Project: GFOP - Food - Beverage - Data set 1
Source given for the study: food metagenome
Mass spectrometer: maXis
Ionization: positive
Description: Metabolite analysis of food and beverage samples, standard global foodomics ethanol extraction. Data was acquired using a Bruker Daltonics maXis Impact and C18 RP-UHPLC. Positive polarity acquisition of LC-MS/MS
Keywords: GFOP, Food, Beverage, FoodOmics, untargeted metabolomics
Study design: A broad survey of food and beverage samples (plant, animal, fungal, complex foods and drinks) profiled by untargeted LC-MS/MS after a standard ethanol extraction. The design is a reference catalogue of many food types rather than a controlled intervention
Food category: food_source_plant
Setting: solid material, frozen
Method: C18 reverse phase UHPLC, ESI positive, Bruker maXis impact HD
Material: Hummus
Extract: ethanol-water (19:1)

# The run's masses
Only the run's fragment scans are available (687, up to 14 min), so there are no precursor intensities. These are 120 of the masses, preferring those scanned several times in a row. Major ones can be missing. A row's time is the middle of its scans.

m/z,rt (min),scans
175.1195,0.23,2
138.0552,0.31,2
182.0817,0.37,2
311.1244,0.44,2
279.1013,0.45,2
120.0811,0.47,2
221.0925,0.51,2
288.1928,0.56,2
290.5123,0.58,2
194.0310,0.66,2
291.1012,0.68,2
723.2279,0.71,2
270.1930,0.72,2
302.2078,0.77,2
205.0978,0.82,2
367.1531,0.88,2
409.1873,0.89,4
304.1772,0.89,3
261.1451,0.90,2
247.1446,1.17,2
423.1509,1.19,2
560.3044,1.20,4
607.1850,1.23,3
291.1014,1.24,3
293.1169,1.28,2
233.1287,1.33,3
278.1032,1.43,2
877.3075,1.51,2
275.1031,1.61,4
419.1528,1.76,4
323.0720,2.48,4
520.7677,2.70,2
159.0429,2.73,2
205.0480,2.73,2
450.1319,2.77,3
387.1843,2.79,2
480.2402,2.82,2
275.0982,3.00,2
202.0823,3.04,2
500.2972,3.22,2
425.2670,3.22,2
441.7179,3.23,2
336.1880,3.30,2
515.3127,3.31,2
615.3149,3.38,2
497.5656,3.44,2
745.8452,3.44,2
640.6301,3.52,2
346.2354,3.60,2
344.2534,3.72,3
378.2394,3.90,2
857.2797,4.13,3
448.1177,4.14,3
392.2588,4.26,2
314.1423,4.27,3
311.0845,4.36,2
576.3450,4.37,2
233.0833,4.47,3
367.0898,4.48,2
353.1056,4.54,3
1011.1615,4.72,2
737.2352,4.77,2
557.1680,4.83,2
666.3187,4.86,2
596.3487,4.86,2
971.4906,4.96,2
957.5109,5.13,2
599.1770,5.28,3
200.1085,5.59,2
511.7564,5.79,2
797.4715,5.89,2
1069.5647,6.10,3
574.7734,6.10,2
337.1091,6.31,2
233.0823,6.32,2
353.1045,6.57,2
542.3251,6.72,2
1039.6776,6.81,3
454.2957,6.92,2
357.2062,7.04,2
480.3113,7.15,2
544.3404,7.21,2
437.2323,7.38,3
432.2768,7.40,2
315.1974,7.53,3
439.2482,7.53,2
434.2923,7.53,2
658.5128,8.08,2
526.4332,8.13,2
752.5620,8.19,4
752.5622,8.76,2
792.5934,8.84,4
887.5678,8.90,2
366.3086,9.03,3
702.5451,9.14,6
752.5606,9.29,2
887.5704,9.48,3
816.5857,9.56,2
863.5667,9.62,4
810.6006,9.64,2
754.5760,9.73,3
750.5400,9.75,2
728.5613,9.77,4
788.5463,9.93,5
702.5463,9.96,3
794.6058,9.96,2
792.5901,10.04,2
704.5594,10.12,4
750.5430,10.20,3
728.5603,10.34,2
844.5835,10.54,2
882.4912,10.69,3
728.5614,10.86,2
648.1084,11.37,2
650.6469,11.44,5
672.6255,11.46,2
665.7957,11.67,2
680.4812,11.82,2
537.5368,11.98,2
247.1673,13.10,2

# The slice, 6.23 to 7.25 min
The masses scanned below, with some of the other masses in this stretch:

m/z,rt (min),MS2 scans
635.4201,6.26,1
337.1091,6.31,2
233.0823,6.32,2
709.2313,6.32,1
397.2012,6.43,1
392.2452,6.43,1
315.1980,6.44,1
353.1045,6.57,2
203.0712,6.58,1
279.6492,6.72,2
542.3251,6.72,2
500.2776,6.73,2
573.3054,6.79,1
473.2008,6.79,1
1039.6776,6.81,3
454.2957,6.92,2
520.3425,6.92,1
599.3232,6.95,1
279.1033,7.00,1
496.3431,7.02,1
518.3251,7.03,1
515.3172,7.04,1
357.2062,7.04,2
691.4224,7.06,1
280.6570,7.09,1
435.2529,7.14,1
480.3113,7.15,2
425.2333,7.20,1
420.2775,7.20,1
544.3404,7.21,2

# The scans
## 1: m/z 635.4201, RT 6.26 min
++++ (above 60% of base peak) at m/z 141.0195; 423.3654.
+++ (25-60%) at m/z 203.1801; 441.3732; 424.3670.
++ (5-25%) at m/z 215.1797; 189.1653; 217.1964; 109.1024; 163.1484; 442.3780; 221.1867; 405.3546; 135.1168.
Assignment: Ion C36H59O9+, likely [M+H]+ of C36H58O9; structure open. Confidence 0.86.
Peak formulas, by exact mass:
- 441.3732 C30H49O2+
- 423.3654 C30H47O+
- 405.3546 C30H45+
- 217.1964 C16H25+
- 215.1797 C16H23+
- 203.1801 C15H23+
- 189.1653 C14H21+
- 163.1484 C12H19+
- 141.0195 C6H5O4+
- 135.1168 C10H15+
- 109.1024 C8H13+
Chance of each structure for C36H58O9 [M+H]+:
- soyasapogenol B 3-O-beta-glucuronide, CC1(C)CC(O)C2(C)CCC3(C)C(=CCC4C5(C)CCC(OC6OC(C(=O)O)C(O)C(O)C6O)C(C)(CO)C5CCC43C)C2C1 (0.17)
- something else (0.83)

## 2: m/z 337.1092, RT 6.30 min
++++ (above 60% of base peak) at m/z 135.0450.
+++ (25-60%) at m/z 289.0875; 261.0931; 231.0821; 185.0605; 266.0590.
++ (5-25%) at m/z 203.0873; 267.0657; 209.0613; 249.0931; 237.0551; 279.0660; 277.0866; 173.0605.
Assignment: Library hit: Sesamin; C20H18O6; [M+H-H2O]+; c1cc2c(cc1C1OCC3C(c4ccc5c(c4)OCO5)OCC13)OCO2.
Peak formulas, by exact mass:
- 289.0875 C19H13O3+
- 279.0660 C17H11O4+
- 277.0866 C18H13O3+
- 267.0657 C16H11O4+
- 261.0931 C18H13O2+
- 249.0931 C17H13O2+
- 237.0551 C15H9O3+
- 231.0821 C17H11O+
- 209.0613 C14H9O2+
- 203.0873 C16H11+
- 185.0605 C12H9O2+
- 173.0605 C11H9O2+
- 135.0450 C8H7O2+

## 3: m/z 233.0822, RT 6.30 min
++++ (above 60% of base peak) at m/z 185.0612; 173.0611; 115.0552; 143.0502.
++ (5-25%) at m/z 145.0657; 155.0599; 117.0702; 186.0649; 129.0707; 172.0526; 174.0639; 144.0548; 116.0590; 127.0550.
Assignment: The ion is C13H13O4+. Confidence 0.99.
Peak formulas, by exact mass:
- 185.0612 C12H9O2+
- 173.0611 C11H9O2+
- 145.0657 C10H9O+
- 143.0502 C10H7O+
- 129.0707 C10H9+
- 127.0550 C10H7+
- 117.0702 C9H9+
- 115.0552 C9H7+
Chance of each structure for C13H12O4 [M+H]+:
- methyl (2E,4E)-5-(1,3-benzodioxol-5-yl)penta-2,4-dienoate, COC(=O)C=CC=Cc1ccc2c(c1)OCO2 (0.06)
- O=C1CC2Cc3cc4c(cc3CC2O1)OCO4 (0.04)
- 5-(1,3-benzodioxol-5-yl)-3-methylpenta-2,4-dienoic acid, CC(C=Cc1ccc2c(c1)OCO2)=CC(=O)O (0.04)
- something else (0.86)

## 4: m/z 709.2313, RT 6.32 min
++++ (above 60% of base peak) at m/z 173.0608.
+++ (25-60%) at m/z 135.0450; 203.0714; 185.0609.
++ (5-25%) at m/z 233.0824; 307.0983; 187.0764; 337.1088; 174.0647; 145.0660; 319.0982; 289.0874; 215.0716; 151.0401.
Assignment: Appears at about the same time as scan 2, and together they fit one molecule, C20H18O6, as [M+H-H2O]+ there and [2M+H]+ here. That would make the ion C40H37O12+.
Peak formulas, by exact mass:
- 337.1088 C20H17O5+
- 319.0982 C20H15O4+
- 307.0983 C19H15O4+
- 289.0874 C19H13O3+
- 233.0824 C13H13O4+
- 215.0716 C13H11O3+
- 203.0714 C12H11O3+
- 187.0764 C12H11O2+
- 185.0609 C12H9O2+
- 173.0608 C11H9O2+
- 151.0401 C8H7O3+
- 145.0660 C10H9O+
- 135.0450 C8H7O2+

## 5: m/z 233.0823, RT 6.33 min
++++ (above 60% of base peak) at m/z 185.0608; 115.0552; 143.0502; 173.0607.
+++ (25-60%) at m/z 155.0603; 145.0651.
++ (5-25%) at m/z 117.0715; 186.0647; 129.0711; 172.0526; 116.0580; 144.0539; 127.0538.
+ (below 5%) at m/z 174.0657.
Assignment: The ion is C13H13O4+. Confidence 0.99.
Peak formulas, by exact mass:
- 185.0608 C12H9O2+
- 173.0607 C11H9O2+
- 145.0651 C10H9O+
- 143.0502 C10H7O+
- 129.0711 C10H9+
- 127.0538 C10H7+
- 117.0715 C9H9+
- 115.0552 C9H7+
Chance of each structure for C13H12O4 [M+H]+:
- methyl (2E,4E)-5-(1,3-benzodioxol-5-yl)penta-2,4-dienoate, COC(=O)C=CC=Cc1ccc2c(c1)OCO2 (0.06)
- O=C1CC2Cc3cc4c(cc3CC2O1)OCO4 (0.04)
- 5-(1,3-benzodioxol-5-yl)-3-methylpenta-2,4-dienoic acid, CC(C=Cc1ccc2c(c1)OCO2)=CC(=O)O (0.04)
- something else (0.86)

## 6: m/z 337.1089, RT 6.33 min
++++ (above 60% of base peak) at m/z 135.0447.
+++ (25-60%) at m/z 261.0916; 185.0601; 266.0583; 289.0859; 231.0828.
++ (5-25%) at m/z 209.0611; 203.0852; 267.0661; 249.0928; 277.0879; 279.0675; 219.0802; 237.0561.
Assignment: Neutral formula C20H18O6 ([M+H-H2O]+); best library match Sesamin, SMILES c1cc2c(cc1C1OCC3C(c4ccc5c(c4)OCO5)OCC13)OCO2. Compound class: Lignans, neolignans and related compounds / Furanoid lignans.
Peak formulas, by exact mass:
- 289.0859 C19H13O3+
- 279.0675 C17H11O4+
- 277.0879 C18H13O3+
- 267.0661 C16H11O4+
- 261.0916 C18H13O2+
- 249.0928 C17H13O2+
- 237.0561 C15H9O3+
- 231.0828 C17H11O+
- 219.0802 C16H11O+
- 209.0611 C14H9O2+
- 203.0852 C16H11+
- 185.0601 C12H9O2+
- 135.0447 C8H7O2+

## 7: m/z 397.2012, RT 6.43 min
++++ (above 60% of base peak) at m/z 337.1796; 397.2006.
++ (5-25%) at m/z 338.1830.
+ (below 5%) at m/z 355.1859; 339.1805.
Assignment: Tentative composition C22H30NaO5+. Confidence 0.89.

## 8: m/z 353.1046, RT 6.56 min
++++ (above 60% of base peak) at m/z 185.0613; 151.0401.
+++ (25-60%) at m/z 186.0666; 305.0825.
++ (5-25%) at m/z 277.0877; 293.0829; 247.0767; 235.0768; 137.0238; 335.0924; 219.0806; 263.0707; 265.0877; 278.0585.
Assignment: The ion is C20H17O6+. Confidence 1.00.
Peak formulas, by exact mass:
- 335.0924 C20H15O5+
- 305.0825 C19H13O4+
- 293.0829 C18H13O4+
- 277.0877 C18H13O3+
- 265.0877 C17H13O3+
- 263.0707 C17H11O3+
- 247.0767 C17H11O2+
- 235.0768 C16H11O2+
- 219.0806 C16H11O+
- 185.0613 C12H9O2+
- 151.0401 C8H7O3+
- 137.0238 C7H5O3+

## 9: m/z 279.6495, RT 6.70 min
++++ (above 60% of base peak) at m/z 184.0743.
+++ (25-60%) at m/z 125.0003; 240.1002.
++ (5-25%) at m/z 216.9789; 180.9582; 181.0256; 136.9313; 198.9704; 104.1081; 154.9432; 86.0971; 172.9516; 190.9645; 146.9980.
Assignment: Not annotated.

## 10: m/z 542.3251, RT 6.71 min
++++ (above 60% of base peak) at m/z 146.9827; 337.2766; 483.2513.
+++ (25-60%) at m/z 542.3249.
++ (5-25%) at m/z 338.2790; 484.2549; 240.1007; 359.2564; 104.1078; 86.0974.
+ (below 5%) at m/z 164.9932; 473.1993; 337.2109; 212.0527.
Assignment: Ion C26H50NNaO7P+, likely [M+Na]+ of C26H50NO7P; structure open. Confidence 0.99. Class: Glycerophospholipids.
Peak formulas, by exact mass:
- 483.2513 C23H41NaO7P+
- 337.2766 C21H37O3+
- 164.9932 C2H7NaO5P+
- 146.9827 C2H5NaO4P+
- 104.1078 C5H14NO+
- 86.0974 C5H12N+

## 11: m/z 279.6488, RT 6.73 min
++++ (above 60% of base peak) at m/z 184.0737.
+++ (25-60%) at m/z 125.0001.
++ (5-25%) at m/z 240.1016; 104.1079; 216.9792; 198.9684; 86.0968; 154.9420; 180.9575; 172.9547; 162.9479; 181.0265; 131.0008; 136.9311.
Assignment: No confident match or formula.

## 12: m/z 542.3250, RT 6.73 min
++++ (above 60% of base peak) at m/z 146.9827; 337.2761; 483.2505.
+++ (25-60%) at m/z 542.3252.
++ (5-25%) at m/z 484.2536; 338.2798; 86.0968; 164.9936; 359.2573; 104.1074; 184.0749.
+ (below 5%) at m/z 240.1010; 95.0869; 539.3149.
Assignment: Ion C26H50NNaO7P+, likely [M+Na]+ of C26H50NO7P; structure open. Confidence 1.00. Class: Glycerophospholipids.
Peak formulas, by exact mass:
- 542.3252 C26H50NNaO7P+ (precursor)
- 483.2505 C23H41NaO7P+
- 337.2761 C21H37O3+
- 164.9936 C2H7NaO5P+
- 146.9827 C2H5NaO4P+
- 104.1074 C5H14NO+
- 95.0869 C7H11+
- 86.0968 C5H12N+

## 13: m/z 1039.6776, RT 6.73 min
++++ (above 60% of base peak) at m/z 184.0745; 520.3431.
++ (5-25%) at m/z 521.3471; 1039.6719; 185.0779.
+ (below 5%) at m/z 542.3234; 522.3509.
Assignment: Tentative composition C52H101N2O14P2+. Confidence 0.84. Class: Glycerophospholipids.

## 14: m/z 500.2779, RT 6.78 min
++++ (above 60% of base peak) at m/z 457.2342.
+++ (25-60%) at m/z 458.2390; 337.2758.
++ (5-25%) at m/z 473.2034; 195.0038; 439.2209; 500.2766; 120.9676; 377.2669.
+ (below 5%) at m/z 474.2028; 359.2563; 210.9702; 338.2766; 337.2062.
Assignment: Ion C23H44NNaO7P+, likely [M+Na]+ of C23H44NO7P; structure open. Confidence 1.00. Class: Glycerophospholipids.
Peak formulas, by exact mass:
- 500.2766 C23H44NNaO7P+ (precursor)
- 457.2342 C21H39NaO7P+
- 439.2209 C21H37NaO6P+
- 377.2669 C21H38NaO4+
- 359.2563 C21H36NaO3+
- 337.2758 C21H37O3+
- 195.0038 C3H9NaO6P+
- 120.9676 C2H2O4P+

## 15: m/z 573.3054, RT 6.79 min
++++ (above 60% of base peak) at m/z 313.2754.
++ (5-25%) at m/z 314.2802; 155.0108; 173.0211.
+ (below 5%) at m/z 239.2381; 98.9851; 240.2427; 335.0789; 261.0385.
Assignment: Likely the lipid LPI 16:0 (C25H49O12P, [M+H]+). Confidence 0.90.
Peak formulas, by exact mass:
- 313.2754 C19H37O3+
- 239.2381 C16H31O+
- 173.0211 C3H10O6P+
- 155.0108 C3H8O5P+

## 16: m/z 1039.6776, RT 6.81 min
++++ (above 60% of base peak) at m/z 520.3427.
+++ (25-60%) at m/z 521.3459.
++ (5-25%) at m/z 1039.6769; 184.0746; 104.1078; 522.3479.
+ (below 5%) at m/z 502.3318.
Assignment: Tentative composition C52H101N2O14P2+. Some main peaks are unassigned, so the spectrum may be mixed.

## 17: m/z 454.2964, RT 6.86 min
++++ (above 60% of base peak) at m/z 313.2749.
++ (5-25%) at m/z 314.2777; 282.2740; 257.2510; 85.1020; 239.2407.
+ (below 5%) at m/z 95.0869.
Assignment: LPE 16:0, C21H44NO7P, [M+H]+; lysophosphatidylethanolamine by its class-specific fragments.
Peak formulas, by exact mass:
- 313.2749 C19H37O3+
- 85.1020 C6H13+

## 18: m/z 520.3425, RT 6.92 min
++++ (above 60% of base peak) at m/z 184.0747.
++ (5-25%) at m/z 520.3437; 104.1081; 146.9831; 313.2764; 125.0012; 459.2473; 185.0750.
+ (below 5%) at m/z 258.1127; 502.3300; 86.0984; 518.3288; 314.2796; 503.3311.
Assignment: Tentatively the lipid LPC 18:2 (C26H50NO7P, [M+H]+). Confidence 0.54.
Peak formulas, by exact mass:
- 520.3437 C26H51NO7P+ (precursor)
- 313.2764 C19H37O3+
- 146.9831 C4H4O4P+
- 125.0012 C2H6O4P+
- 104.1081 C5H14NO+

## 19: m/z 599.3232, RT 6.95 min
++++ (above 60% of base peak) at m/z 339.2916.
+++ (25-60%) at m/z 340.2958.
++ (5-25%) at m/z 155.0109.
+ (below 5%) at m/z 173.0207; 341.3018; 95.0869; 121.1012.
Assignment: Ion C27H52O12P+, likely [M+H]+ of C27H51O12P; structure open. Confidence 0.98. Class: Glycerophospholipids.
Peak formulas, by exact mass:
- 339.2916 C21H39O3+
- 173.0207 C3H10O6P+
- 155.0109 C3H8O5P+

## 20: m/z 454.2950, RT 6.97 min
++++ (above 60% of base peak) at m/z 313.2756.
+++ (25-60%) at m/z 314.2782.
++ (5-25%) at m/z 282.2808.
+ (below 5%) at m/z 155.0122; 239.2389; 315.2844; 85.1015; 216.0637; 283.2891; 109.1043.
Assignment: LPE 16:0, C21H44NO7P, [M+H]+; lysophosphatidylethanolamine by its class-specific fragments. The spectrum gives chain length, not branching or attachment site.
Peak formulas, by exact mass:
- 313.2756 C19H37O3+
- 282.2808 C18H36NO+

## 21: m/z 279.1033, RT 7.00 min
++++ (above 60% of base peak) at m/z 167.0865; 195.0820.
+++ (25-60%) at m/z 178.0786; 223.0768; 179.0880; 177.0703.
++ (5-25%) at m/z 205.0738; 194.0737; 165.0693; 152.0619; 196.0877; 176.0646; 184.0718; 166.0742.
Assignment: The ion is C18H15O3+. Confidence 1.00.
Peak formulas, by exact mass:
- 223.0768 C15H11O2+
- 195.0820 C14H11O+
- 177.0703 C14H9+
- 167.0865 C13H11+
- 165.0693 C13H9+
Chance of each structure for C18H14O3 [M+H]+:
- 2-ethoxy-3-phenylnaphthalene-1,4-dione, CCOC1=C(c2ccccc2)C(=O)c2ccccc2C1=O (0.29)
- something else (0.71)

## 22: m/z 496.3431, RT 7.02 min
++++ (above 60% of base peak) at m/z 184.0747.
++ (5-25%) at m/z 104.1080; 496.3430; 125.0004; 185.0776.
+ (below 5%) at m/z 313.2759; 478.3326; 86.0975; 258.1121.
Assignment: Lipid: LPC 16:0 (C24H50NO7P, [M+H]+).
Peak formulas, by exact mass:
- 496.3430 C24H51NO7P+ (precursor)
- 478.3326 C24H49NO6P+
- 313.2759 C19H37O3+
- 125.0004 C2H6O4P+
- 104.1080 C5H14NO+

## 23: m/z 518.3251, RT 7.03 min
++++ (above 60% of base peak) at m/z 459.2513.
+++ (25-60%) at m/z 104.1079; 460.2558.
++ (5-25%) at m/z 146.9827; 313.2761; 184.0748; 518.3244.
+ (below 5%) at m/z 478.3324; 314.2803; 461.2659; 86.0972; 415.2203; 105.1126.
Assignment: Comes out with scan 22, and the two masses fit one molecule, C24H50NO7P, as [M+H]+ there and [M+Na]+ here. C24H50NO7P, [M+Na]+: LPC 16:0 or an isomer (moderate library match). (lysophosphatidylcholine).
Peak formulas, by exact mass:
- 459.2513 C21H41NaO7P+
- 415.2203 C19H37NaO6P+
- 313.2761 C19H37O3+
- 146.9827 C2H5NaO4P+
- 104.1079 C5H14NO+
- 86.0972 C5H12N+

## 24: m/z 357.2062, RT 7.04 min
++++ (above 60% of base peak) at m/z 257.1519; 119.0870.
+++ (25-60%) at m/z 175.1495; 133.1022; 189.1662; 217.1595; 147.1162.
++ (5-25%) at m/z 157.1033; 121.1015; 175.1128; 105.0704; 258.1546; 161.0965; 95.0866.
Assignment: Ion C20H30NaO4+, likely [M+Na]+ of C20H30O4; structure open. This scan alone may not settle the call. Confidence 0.84.
Peak formulas, by exact mass:
- 257.1519 C15H22NaO2+
- 217.1595 C15H21O+
- 175.1495 C13H19+
- 175.1128 C12H15O+
- 161.0965 C11H13O+
- 133.1022 C10H13+
- 121.1015 C9H13+
- 119.0870 C9H11+
- 105.0704 C8H9+
- 95.0866 C7H11+
Chance of each structure for C20H30O4 [M+Na]+:
- Crispanone, CC=C(C)C(=O)OC1C=C(C)CCC2(O)C(C(C)C)CC(=O)C12C (0.15)
- Lapidine, CC=C(C)C(=O)OC1CC(C)=CC(=O)C2(C)CCC(O)(C(C)C)C12 (0.07)
- something else (0.78)

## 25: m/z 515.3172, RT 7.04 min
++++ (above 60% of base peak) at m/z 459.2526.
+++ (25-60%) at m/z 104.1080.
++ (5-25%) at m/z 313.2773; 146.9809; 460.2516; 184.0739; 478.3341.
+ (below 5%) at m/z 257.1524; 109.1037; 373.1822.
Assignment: Mass differences fit C4H8 to 459.2526. Small ions: 104.1080 C5H14NO+. Often a marker: 104.1080 (choline); isomers are possible.

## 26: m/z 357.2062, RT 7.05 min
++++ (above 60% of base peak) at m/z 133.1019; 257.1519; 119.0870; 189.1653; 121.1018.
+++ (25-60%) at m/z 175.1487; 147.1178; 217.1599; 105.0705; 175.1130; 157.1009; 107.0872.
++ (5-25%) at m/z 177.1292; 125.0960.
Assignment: Ion C20H30NaO4+, likely [M+Na]+ of C20H30O4; structure open. Confidence 0.90.
Peak formulas, by exact mass:
- 257.1519 C15H22NaO2+
- 217.1599 C15H21O+
- 189.1653 C14H21+
- 177.1292 C12H17O+
- 175.1487 C13H19+
- 175.1130 C12H15O+
- 157.1009 C12H13+
- 147.1178 C11H15+
- 133.1019 C10H13+
- 125.0960 C8H13O+
- 121.1018 C9H13+
- 119.0870 C9H11+
- 107.0872 C8H11+
- 105.0705 C8H9+
Chance of each structure for C20H30O4 [M+Na]+:
- Crispanone, CC=C(C)C(=O)OC1C=C(C)CCC2(O)C(C(C)C)CC(=O)C12C (0.18)
- Lapidine, CC=C(C)C(=O)OC1CC(C)=CC(=O)C2(C)CCC(O)(C(C)C)C12 (0.09)
- something else (0.73)

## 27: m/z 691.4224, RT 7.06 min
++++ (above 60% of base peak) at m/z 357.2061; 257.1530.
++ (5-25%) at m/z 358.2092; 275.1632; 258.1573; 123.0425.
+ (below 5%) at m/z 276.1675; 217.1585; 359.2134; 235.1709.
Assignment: Elutes with scan 24, and the two masses fit one molecule, C20H30O4, as [M+Na]+ there and [2M+Na]+ here. So this ion is probably C40H60NaO8+.
Peak formulas, by exact mass:
- 123.0425 C5H8NaO2+

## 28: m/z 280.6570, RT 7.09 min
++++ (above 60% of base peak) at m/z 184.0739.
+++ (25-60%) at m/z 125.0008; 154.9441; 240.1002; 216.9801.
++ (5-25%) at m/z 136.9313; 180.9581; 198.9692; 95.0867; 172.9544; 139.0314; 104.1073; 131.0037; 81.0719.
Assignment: Reads as inorganic or metal-containing ion. This scan alone may not settle the call. Confidence 0.65.

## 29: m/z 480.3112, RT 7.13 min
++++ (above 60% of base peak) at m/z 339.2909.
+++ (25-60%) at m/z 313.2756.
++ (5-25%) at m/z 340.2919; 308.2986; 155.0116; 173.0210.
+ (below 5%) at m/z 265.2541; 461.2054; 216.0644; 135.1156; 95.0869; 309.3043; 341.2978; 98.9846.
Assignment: Lipid: LPE 18:1 (C23H46NO7P, [M+H]+).
Peak formulas, by exact mass:
- 339.2909 C21H39O3+
- 313.2756 C19H37O3+
- 265.2541 C18H33O+
- 173.0210 C3H10O6P+
- 155.0116 C3H8O5P+

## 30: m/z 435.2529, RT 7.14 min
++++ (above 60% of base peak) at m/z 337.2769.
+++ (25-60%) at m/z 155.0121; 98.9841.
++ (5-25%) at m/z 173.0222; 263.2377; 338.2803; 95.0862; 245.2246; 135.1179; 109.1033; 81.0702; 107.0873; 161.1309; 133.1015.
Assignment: Tentatively the lipid LPA 18:2 (C21H39O7P, [M+H]+). Confidence 0.58.
Peak formulas, by exact mass:
- 337.2769 C21H37O3+
- 263.2377 C18H31O+
- 173.0222 C3H10O6P+
- 135.1179 C10H15+
- 133.1015 C10H13+
- 107.0873 C8H11+
- 98.9841 H4O4P+
- 95.0862 C7H11+
- 81.0702 C6H9+

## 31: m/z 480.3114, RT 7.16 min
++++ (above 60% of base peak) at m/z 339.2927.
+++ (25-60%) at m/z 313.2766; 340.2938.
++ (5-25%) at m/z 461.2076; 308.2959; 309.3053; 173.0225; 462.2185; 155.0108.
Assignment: LPE 18:1, C23H46NO7P, [M+H]+; lysophosphatidylethanolamine by its class-specific fragments.
Peak formulas, by exact mass:
- 339.2927 C21H39O3+
- 313.2766 C19H37O3+
- 308.2959 C20H38NO+
- 155.0108 C3H8O5P+

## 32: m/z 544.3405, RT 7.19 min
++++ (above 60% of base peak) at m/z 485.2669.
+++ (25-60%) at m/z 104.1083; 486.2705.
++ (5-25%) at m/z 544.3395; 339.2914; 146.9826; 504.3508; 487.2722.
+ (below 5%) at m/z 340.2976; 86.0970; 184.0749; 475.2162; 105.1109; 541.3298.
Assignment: Ion C26H52NNaO7P+, likely [M+Na]+ of C26H52NO7P; structure open. Confidence 0.99. Class: Glycerophospholipids.
Peak formulas, by exact mass:
- 544.3395 C26H52NNaO7P+ (precursor)
- 504.3508 C26H51NO6P+
- 485.2669 C23H43NaO7P+
- 339.2914 C21H39O3+
- 146.9826 C2H5NaO4P+
- 104.1083 C5H14NO+

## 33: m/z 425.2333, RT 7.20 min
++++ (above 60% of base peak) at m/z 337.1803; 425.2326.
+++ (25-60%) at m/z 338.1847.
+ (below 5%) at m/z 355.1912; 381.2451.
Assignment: Ion C24H34NaO5+, likely [M+Na]+ of C24H34O5; structure open. Confidence 0.96.

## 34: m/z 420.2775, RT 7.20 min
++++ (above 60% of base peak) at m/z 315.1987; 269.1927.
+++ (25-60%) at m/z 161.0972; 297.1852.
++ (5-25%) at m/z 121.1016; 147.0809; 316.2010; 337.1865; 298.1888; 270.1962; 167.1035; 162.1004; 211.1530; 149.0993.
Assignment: Elutes with scan 33, and together they fit one molecule, C24H34O5, as [M+Na]+ there and [M+NH4]+ here. So this ion is probably C24H38NO5+.
Peak formulas, by exact mass:
- 269.1927 C19H25O+
- 161.0972 C11H13O+
- 147.0809 C10H11O+
- 121.1016 C9H13+

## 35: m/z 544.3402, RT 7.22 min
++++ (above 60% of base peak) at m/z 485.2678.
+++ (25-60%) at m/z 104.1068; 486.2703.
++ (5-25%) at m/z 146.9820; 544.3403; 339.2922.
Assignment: Tentatively the lipid LPC 18:1 (C26H52NO7P, [M+Na]+). Confidence 0.59.
Peak formulas, by exact mass:
- 544.3403 C26H52NNaO7P+ (precursor)
- 485.2678 C23H43NaO7P+
- 339.2922 C21H39O3+
- 146.9820 C2H5NaO4P+
- 104.1068 C5H14NO+

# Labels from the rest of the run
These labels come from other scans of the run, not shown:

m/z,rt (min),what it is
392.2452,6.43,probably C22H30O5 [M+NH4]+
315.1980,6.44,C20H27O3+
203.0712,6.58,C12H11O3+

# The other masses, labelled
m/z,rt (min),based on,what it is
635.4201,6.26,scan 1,probably C36H58O9 [M+H]+
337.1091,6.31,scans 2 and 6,"putatively Sesamin, C20H18O6 [M+H-H2O]+"
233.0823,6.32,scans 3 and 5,C13H13O4+
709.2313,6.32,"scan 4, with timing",probably [2M+H]+ of the molecule that gives 337.1091 (putatively Sesamin)
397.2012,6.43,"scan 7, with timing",probably [M+Na]+ of the molecule that gives 392.2452 (C22H30O5)
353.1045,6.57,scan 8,C20H17O6+
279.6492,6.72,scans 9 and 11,unknown
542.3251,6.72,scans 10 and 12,probably C26H50NO7P [M+Na]+
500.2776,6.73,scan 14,probably C23H44NO7P [M+Na]+
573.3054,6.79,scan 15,"likely LPI 16:0, C25H49O12P [M+H]+"
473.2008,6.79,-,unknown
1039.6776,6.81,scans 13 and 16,tentatively C52H101N2O14P2+
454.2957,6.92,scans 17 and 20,"LPE 16:0, C21H44NO7P [M+H]+"
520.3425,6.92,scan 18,"tentatively LPC 18:2, C26H50NO7P [M+H]+"
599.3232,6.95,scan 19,probably C27H51O12P [M+H]+
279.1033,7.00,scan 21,C18H15O3+
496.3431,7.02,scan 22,"LPC 16:0, C24H50NO7P [M+H]+"
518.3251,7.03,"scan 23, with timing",probably [M+Na]+ of the molecule that gives 496.3431 (LPC 16:0)
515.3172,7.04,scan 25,unknown
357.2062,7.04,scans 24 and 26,probably C20H30O4 [M+Na]+
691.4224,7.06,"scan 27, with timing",probably [2M+Na]+ of the molecule that gives 357.2062 (C20H30O4)
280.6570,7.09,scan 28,probably an inorganic or metal-containing ion
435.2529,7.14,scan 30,"tentatively LPA 18:2, C21H39O7P [M+H]+"
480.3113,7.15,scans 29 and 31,"LPE 18:1, C23H46NO7P [M+H]+"
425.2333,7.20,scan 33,probably C24H34O5 [M+Na]+
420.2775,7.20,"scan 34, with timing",probably [M+NH4]+ of the molecule that gives 425.2333 (C24H34O5)
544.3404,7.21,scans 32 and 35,"tentatively LPC 18:1, C26H52NO7P [M+Na]+"

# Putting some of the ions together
- At 6.31 min, 2 masses probably come from one molecule, putatively Sesamin (C20H18O6): 337.1091 [M+H-H2O]+ and 709.2313 [2M+H]+.
- At 6.43 min, 2 masses probably come from one molecule, C22H30O5: 392.2452 [M+NH4]+ and 397.2012 [M+Na]+.
- At 7.02 min, 2 masses probably come from one molecule, LPC 16:0 (C24H50NO7P): 496.3431 [M+H]+ and 518.3251 [M+Na]+.
- At 7.04 min, 2 masses probably come from one molecule, C20H30O4: 357.2062 [M+Na]+ and 691.4224 [2M+Na]+.
- At 7.20 min, 2 masses probably come from one molecule, C24H34O5: 425.2333 [M+Na]+ and 420.2775 [M+NH4]+.